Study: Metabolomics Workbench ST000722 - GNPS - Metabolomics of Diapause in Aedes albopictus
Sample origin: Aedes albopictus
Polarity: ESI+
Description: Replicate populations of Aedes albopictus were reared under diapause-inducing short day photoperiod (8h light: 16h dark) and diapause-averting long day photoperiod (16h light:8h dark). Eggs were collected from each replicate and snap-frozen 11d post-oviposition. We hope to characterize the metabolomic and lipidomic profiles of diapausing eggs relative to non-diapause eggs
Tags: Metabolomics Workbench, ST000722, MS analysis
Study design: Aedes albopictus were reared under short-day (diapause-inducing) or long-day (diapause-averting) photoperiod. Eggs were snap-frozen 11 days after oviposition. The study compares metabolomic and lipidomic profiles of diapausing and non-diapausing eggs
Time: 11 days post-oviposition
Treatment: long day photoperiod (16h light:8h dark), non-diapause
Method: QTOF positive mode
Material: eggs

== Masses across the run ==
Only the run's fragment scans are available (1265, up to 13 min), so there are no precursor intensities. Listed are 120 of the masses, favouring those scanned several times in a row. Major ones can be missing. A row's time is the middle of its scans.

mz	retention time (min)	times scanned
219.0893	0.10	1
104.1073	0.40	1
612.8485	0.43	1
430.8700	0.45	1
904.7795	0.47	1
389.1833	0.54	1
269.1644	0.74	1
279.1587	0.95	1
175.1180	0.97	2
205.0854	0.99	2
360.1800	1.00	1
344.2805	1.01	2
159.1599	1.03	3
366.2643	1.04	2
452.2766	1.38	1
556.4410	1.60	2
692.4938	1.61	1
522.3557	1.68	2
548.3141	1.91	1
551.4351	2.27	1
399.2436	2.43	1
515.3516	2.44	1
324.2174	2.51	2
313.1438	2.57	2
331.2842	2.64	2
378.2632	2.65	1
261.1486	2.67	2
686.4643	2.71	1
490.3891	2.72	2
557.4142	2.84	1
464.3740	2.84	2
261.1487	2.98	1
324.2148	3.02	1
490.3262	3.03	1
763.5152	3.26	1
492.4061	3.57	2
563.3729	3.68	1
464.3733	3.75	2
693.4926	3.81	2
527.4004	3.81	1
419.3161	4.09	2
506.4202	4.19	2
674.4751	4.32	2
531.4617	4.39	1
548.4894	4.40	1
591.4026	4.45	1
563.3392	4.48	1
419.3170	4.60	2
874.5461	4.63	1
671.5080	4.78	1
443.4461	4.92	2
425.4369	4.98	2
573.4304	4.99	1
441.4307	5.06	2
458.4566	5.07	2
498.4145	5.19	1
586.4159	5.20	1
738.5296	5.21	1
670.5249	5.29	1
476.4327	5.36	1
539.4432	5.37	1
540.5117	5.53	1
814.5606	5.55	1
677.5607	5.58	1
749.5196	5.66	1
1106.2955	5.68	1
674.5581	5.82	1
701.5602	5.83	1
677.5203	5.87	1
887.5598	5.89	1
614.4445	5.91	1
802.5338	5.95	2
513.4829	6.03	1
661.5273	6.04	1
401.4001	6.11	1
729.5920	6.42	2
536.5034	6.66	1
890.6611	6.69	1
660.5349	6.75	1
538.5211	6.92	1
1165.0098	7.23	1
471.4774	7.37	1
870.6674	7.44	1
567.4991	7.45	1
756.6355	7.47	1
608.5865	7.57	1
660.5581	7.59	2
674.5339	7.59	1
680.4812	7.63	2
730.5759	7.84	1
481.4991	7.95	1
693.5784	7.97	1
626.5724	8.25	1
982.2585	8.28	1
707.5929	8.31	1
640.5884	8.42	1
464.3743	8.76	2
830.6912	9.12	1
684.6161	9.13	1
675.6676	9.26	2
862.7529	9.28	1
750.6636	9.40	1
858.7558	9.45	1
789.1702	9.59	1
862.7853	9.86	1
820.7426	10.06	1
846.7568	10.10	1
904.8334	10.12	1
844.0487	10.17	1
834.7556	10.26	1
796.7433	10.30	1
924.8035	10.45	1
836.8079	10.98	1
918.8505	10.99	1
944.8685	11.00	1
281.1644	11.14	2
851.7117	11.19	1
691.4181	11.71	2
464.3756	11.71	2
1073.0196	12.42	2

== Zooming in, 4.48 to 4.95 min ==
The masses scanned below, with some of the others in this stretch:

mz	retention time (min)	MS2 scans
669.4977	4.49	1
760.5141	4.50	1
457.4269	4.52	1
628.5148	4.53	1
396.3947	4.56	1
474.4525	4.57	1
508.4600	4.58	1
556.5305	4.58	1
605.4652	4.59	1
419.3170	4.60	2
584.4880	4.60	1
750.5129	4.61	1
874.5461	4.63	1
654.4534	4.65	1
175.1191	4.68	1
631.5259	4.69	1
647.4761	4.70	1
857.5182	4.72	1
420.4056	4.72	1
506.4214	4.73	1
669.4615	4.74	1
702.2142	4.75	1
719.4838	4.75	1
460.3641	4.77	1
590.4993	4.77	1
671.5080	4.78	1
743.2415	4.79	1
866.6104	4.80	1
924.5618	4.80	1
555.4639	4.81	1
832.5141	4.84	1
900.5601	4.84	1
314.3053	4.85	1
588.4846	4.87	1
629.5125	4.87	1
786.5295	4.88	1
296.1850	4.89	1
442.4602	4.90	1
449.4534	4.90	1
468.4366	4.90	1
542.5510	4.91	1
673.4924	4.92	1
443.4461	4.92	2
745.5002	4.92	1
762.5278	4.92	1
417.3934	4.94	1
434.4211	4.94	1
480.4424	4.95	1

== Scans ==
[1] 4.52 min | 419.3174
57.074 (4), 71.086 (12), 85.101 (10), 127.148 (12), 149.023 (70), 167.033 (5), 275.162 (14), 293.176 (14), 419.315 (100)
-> Likely Diisononyl phthalate, CC(C)CCCCCCOC(=O)c1ccccc1C(=O)OCCCCCCC(C)C or a close isomer (C26H42O4, [M+H]+). (p = 0.76). Likely class: Benzene and substituted derivatives.
Fragment ions: 71.086 C5H11+; 85.101 C6H13+; 127.148 C9H19+; 149.023 C8H5O3+; 167.033 C8H7O4+; 275.162 C17H23O3+; 293.176 C17H25O4+; 419.315 precursor

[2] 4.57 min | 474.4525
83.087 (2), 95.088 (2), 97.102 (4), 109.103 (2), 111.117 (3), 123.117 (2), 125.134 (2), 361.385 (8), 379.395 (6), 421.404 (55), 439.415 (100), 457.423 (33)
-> Likely formula C28H56O4 ([M+NH4]+, ion C28H60NO4+). (p = 0.99). Likely class: Fatty Acyls.
Fragment ions: 361.385 C26H49+; 379.395 C26H51O+; 421.404 C28H53O2+ (2 H2O + NH3 lost); 439.415 C28H55O3+ (H2O + NH3 lost); 457.423 C28H57O4+ (NH3 lost)

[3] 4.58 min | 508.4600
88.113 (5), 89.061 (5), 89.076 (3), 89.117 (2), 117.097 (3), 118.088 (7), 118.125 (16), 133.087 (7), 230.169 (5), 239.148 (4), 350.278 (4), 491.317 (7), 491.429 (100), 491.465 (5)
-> Losses from the precursor: NH3 to 491.429. Fragments with one fitting formula: 88.113 C5H14N+.

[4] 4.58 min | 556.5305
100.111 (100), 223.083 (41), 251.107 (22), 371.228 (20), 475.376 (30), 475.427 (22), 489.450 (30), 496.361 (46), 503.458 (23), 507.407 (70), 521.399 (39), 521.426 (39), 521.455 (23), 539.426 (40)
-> Fragments with one fitting formula: 100.111 C6H14N+.

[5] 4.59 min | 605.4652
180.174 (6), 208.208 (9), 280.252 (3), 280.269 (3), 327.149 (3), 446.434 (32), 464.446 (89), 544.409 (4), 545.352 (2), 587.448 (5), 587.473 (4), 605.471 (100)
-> Losses from the precursor: C2H8NO4P to 464.446. Candidate ion formulas, none certain: C34H61N4O5+ 0.09.

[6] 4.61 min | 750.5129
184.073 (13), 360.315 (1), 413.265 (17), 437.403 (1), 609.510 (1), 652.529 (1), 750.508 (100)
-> Candidate ion formulas, none certain: C42H73NO8P+ 0.10.

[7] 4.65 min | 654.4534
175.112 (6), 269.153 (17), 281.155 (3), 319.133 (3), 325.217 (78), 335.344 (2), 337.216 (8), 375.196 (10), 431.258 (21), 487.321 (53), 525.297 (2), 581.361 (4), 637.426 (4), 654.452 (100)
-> Tentatively CC(C)(C)c1ccc(O)c(Cc2cc(C(C)(C)C)cc(Cc3cc(C(C)(C)C)cc(Cc4cc(C(C)(C)C)ccc4O)c3O)c2O)c1 or a related isomer (C43H56O4, [M+NH4]+). (p = 0.50). Likely class: Benzene and substituted derivatives.
Fragment ions: 175.112 C12H15O+; 269.153 C18H21O2+; 325.217 C22H29O2+; 337.216 C23H29O2+; 375.196 C25H27O3+; 431.258 C29H35O3+; 487.321 C33H43O3+; 581.361 C39H49O4+ (C4H11N lost); 637.426 C43H57O4+ (NH3 lost); 654.452 precursor
Chance of each structure for C43H56O4 [M+NH4]+: 0.28 CC(C)(C)c1ccc(O)c(Cc2cc(C(C)(C)C)cc(Cc3cc(C(C)(C)C)cc(Cc4cc(C(C)(C)C)ccc4O)c3O)c2O)c1; 0.06 CC(C)(C)c1cc(Cc2ccc(O)c(C(C)(C)C)c2)c(O)c(Cc2cc(C(C)(C)C)cc(Cc3ccc(O)c(C(C)(C)C)c3)c2O)c1; 0.04 CC(C)(C)c1cc(C(c2ccc(O)c(C(C)(C)C)c2)C(C)(c2ccc(O)c(C(C)(C)C)c2)c2ccc(O)c(C(C)(C)C)c2)ccc1O; 0.62 not listed

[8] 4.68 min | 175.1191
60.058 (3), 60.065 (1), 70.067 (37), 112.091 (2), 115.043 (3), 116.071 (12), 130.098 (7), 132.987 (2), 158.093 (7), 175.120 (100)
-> The ion is C6H15N4O2+. A better scan would help confirm this.

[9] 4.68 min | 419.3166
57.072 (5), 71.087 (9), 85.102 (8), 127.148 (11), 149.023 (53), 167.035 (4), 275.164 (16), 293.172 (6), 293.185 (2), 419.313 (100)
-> Likely Diisononyl phthalate, CC(C)CCCCCCOC(=O)c1ccccc1C(=O)OCCCCCCC(C)C or a close isomer (C26H42O4, [M+H]+). (p = 0.76). Likely class: Benzene and substituted derivatives.
Fragment ions: 127.148 C9H19+; 149.023 C8H5O3+; 167.035 C8H7O4+; 275.164 C17H23O3+; 419.313 precursor

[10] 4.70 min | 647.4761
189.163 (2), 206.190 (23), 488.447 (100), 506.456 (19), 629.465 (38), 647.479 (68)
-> A weak lead: PE-Cer 32:2;O3, C34H67N2O7P, [M+H]+. (p = 0.69).
Fragment ions: 206.190 C14H24N+; 488.447 C32H58NO2+; 506.456 C32H60NO3+; 629.465 C34H66N2O6P+ (H2O lost); 647.479 precursor

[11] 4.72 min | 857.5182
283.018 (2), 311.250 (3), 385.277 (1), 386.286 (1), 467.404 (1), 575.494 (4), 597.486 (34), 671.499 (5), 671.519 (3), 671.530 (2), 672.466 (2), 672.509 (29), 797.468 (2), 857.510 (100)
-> A weak lead: PI 36:5, C45H77O13P, [M+H]+. (p = 0.52).
Fragment ions: 671.499 C38H72O7P+; 857.510 precursor

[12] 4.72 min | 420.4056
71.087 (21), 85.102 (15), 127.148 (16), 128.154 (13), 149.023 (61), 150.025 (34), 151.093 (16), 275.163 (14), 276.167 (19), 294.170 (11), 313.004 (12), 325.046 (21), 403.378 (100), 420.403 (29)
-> Likely formula C24H50O4 ([M+NH4]+, ion C24H54NO4+).

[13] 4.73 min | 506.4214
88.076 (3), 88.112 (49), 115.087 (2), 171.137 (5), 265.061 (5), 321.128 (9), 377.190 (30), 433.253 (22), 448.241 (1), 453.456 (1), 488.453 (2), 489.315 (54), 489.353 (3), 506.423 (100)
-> Fragments with one fitting formula: 88.112 C5H14N+, 88.076 C4H10NO+.

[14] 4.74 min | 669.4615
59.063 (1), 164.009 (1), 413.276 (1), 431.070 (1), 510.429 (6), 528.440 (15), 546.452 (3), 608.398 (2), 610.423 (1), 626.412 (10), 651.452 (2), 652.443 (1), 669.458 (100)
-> Elutes with scan 10, and the two masses fit one molecule, C34H67N2O7P, as [M+H]+ there and [M+Na]+ here. A weak lead: PE-Cer 32:2;O3, C34H67N2O7P, [M+Na]+. Another ion of the same compound would help confirm this. (p = 0.57).
Fragment ions: 164.009 C2H8NNaO4P+; 528.440 C32H59NNaO3+; 626.412 C32H62NNaO7P+ (C2H5N lost); 669.458 precursor

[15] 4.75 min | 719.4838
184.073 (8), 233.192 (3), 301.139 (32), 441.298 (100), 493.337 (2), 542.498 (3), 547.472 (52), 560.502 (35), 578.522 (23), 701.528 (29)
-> Likely formula C38H71O10P ([M+H]+, ion C38H72O10P+). (p = 0.78). Likely class: Glycerophospholipids.
Fragment ions: 301.139 C11H26O7P+; 441.298 C21H46O7P+; 547.472 C35H63O4+

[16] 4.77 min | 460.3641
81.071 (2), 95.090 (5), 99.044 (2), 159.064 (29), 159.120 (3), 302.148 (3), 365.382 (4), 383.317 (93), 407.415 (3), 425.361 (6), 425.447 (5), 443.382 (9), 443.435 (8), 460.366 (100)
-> Tentative composition C25H50NO6+.
Fragment ions: 159.064 C7H11O4+; 383.317 C23H43O4+ (C2H7NO2 lost); 460.366 precursor

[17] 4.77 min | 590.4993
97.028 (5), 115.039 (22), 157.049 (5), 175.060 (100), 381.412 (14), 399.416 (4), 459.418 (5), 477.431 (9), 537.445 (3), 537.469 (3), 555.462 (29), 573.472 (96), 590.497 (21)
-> Losses from the precursor: NH3 to 573.472, H2O + NH3 to 555.462. Fragments with one fitting formula: 115.039 C5H7O3+.

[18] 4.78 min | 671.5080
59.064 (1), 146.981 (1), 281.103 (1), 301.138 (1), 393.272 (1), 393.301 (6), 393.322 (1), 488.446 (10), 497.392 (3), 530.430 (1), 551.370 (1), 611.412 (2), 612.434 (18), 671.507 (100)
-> Probably SM 30:0;O2, C35H73N2O6P, as [M+Na]+. (p = 0.82).
Fragment ions: 612.434 C32H64NNaO6P+ (C3H9N lost); 671.507 precursor

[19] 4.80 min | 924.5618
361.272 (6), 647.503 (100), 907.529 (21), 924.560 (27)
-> A weak lead: PI 40:8, C49H79O13P, [M+NH4]+. (p = 0.53).
Fragment ions: 361.272 C23H37O3+; 907.529 C49H80O13P+ (NH3 lost); 924.560 precursor

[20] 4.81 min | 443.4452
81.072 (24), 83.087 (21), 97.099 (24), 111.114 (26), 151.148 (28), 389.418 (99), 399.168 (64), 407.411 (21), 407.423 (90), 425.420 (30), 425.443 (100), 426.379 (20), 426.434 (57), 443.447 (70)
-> Losses from the precursor: 2 H2O to 407.423. Fragments with one fitting formula: 151.148 C11H19+.

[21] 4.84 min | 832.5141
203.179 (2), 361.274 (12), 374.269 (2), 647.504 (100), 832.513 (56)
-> Fragments are those of a phosphatidylserine. Mass fits PS 40:8, C46H74NO10P, as [M+H]+.
Fragment ions: 361.274 C23H37O3+; 832.513 precursor

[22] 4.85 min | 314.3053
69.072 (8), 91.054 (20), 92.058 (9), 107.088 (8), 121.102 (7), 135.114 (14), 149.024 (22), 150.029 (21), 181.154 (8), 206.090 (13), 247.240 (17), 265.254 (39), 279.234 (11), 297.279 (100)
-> Losses from the precursor: NH3 to 297.279. Candidate ion formulas, none certain: C19H40NO2+ 0.83. The first would be C19H39NO2 as [M+H]+. Assuming C19H40NO2+: peaks explained: 297.279 C19H37O2+, 265.254 C18H33O+, 247.240 C18H31+, 121.102 C9H13+, 91.054 C7H7+.

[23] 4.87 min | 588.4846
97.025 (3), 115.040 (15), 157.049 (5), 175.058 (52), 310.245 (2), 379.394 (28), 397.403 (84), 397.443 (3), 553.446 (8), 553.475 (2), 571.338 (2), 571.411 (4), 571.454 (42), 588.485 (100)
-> Likely formula C33H62O7 ([M+NH4]+, ion C33H66NO7+). (p = 0.74).
Fragment ions: 115.040 C5H7O3+; 157.049 C7H9O4+; 379.394 C26H51O+; 397.403 C26H53O2+; 553.446 C33H61O6+ (H2O + NH3 lost); 571.454 C33H63O7+ (NH3 lost); 588.485 precursor

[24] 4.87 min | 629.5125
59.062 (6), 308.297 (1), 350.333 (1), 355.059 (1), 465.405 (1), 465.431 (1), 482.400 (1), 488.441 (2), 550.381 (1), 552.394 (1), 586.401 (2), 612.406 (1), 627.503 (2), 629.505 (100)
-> Tentative composition C35H69N2O7+. Another ion of the same compound would help confirm this.

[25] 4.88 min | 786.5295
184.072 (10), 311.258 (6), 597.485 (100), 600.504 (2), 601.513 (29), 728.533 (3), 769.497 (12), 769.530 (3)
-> Level 3: PG 36:5 | C42H73O10P | [M+NH4]+.
Fragment ions: 311.258 C19H35O3+; 769.497 C42H74O10P+ (NH3 lost)

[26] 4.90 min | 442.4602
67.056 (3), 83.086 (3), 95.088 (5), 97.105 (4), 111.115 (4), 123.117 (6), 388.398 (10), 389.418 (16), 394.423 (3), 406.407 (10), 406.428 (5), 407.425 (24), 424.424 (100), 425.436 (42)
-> Candidate ion formulas, none certain: C28H60NO2+ 0.77. The first would be C28H59NO2 as [M+H]+. Assuming C28H60NO2+: assigned ions: 425.436 C28H57O2+, 407.425 C28H55O+, 123.117 C9H15+.

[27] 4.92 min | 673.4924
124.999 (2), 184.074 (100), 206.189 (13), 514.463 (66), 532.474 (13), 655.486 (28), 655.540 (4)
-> The ion is C36H70N2O7P+. (p = 0.97). Likely class: Organic phosphoric acids and derivatives.
Fragment ions: 184.074 C5H15NO4P+; 206.189 C14H24N+; 514.463 C34H60NO2+; 532.474 C34H62NO3+

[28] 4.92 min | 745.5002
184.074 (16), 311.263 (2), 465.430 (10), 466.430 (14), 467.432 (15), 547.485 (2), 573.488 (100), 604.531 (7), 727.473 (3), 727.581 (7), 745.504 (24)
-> Tentative composition C40H74O10P+.
Fragment ions: 465.430 C30H57O3+; 573.488 C37H65O4+; 745.504 precursor

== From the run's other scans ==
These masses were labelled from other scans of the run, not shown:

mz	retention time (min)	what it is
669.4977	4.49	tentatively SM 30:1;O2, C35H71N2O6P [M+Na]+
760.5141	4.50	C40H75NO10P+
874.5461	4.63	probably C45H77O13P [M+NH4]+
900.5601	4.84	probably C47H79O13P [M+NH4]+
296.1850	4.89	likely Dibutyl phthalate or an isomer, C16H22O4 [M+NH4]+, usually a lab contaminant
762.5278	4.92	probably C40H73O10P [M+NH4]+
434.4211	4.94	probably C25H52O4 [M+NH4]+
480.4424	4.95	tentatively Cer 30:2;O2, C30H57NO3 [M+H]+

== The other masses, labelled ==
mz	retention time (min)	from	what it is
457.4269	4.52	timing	probably [M+H]+ of the molecule that gives 474.4525 (C28H56O4)
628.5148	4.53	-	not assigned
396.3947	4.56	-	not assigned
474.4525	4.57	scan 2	probably C28H56O4 [M+NH4]+
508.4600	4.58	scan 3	not assigned
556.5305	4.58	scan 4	not assigned
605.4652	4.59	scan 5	not assigned
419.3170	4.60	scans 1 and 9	likely Diisononyl phthalate or an isomer, C26H42O4 [M+H]+, usually a lab contaminant
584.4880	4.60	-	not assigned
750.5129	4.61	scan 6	not assigned
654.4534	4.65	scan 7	tentatively CC(C)(C)c1ccc(O)c(Cc2cc(C(C)(C)C)cc(Cc3cc(C(C)(C)C)cc(Cc4cc(C(C)(C)C)ccc4O)c3O)c2O)c1 or an isomer, C43H56O4 [M+NH4]+, usually a lab contaminant
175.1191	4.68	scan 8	probably C6H15N4O2+
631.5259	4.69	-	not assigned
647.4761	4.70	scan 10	tentatively PE-Cer 32:2;O3, C34H67N2O7P [M+H]+
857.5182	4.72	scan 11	tentatively PI 36:5, C45H77O13P [M+H]+
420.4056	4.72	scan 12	probably C24H50O4 [M+NH4]+
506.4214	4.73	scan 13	not assigned
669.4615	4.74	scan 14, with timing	probably [M+Na]+ of the molecule that gives 647.4761 (tentatively PE-Cer 32:2;O3)
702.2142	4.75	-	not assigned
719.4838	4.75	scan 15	probably C38H71O10P [M+H]+
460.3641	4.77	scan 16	tentatively C25H50NO6+
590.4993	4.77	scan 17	not assigned
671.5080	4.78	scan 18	likely SM 30:0;O2, C35H73N2O6P [M+Na]+
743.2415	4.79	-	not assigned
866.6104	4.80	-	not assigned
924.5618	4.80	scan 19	tentatively PI 40:8, C49H79O13P [M+NH4]+
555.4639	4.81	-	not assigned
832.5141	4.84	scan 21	PS 40:8, C46H74NO10P [M+H]+
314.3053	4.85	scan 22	not assigned
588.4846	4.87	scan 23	probably C33H62O7 [M+NH4]+
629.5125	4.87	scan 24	tentatively C35H69N2O7+
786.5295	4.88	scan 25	PG 36:5 or its isomer BMP, C42H73O10P [M+NH4]+
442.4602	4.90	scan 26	not assigned
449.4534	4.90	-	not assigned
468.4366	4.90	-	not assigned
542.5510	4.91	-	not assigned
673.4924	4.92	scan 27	C36H70N2O7P+
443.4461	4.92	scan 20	not assigned
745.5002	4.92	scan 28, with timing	probably [M+H]+ of the molecule that gives 762.5278 (C40H73O10P)
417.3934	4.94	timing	probably [M+H]+ of the molecule that gives 434.4211 (C25H52O4)

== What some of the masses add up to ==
- At 4.57 min, 2 masses probably come from one molecule, C28H56O4: 474.4525 [M+NH4]+ and 457.4269 [M+H]+.
- At 4.70 min, 2 masses probably come from one molecule, tentatively PE-Cer 32:2;O3 (C34H67N2O7P): 647.4761 [M+H]+ and 669.4615 [M+Na]+.
- At 4.92 min, 2 masses probably come from one molecule, C40H73O10P: 762.5278 [M+NH4]+ and 745.5002 [M+H]+.
- At 4.94 min, 2 masses probably come from one molecule, C25H52O4: 434.4211 [M+NH4]+ and 417.3934 [M+H]+.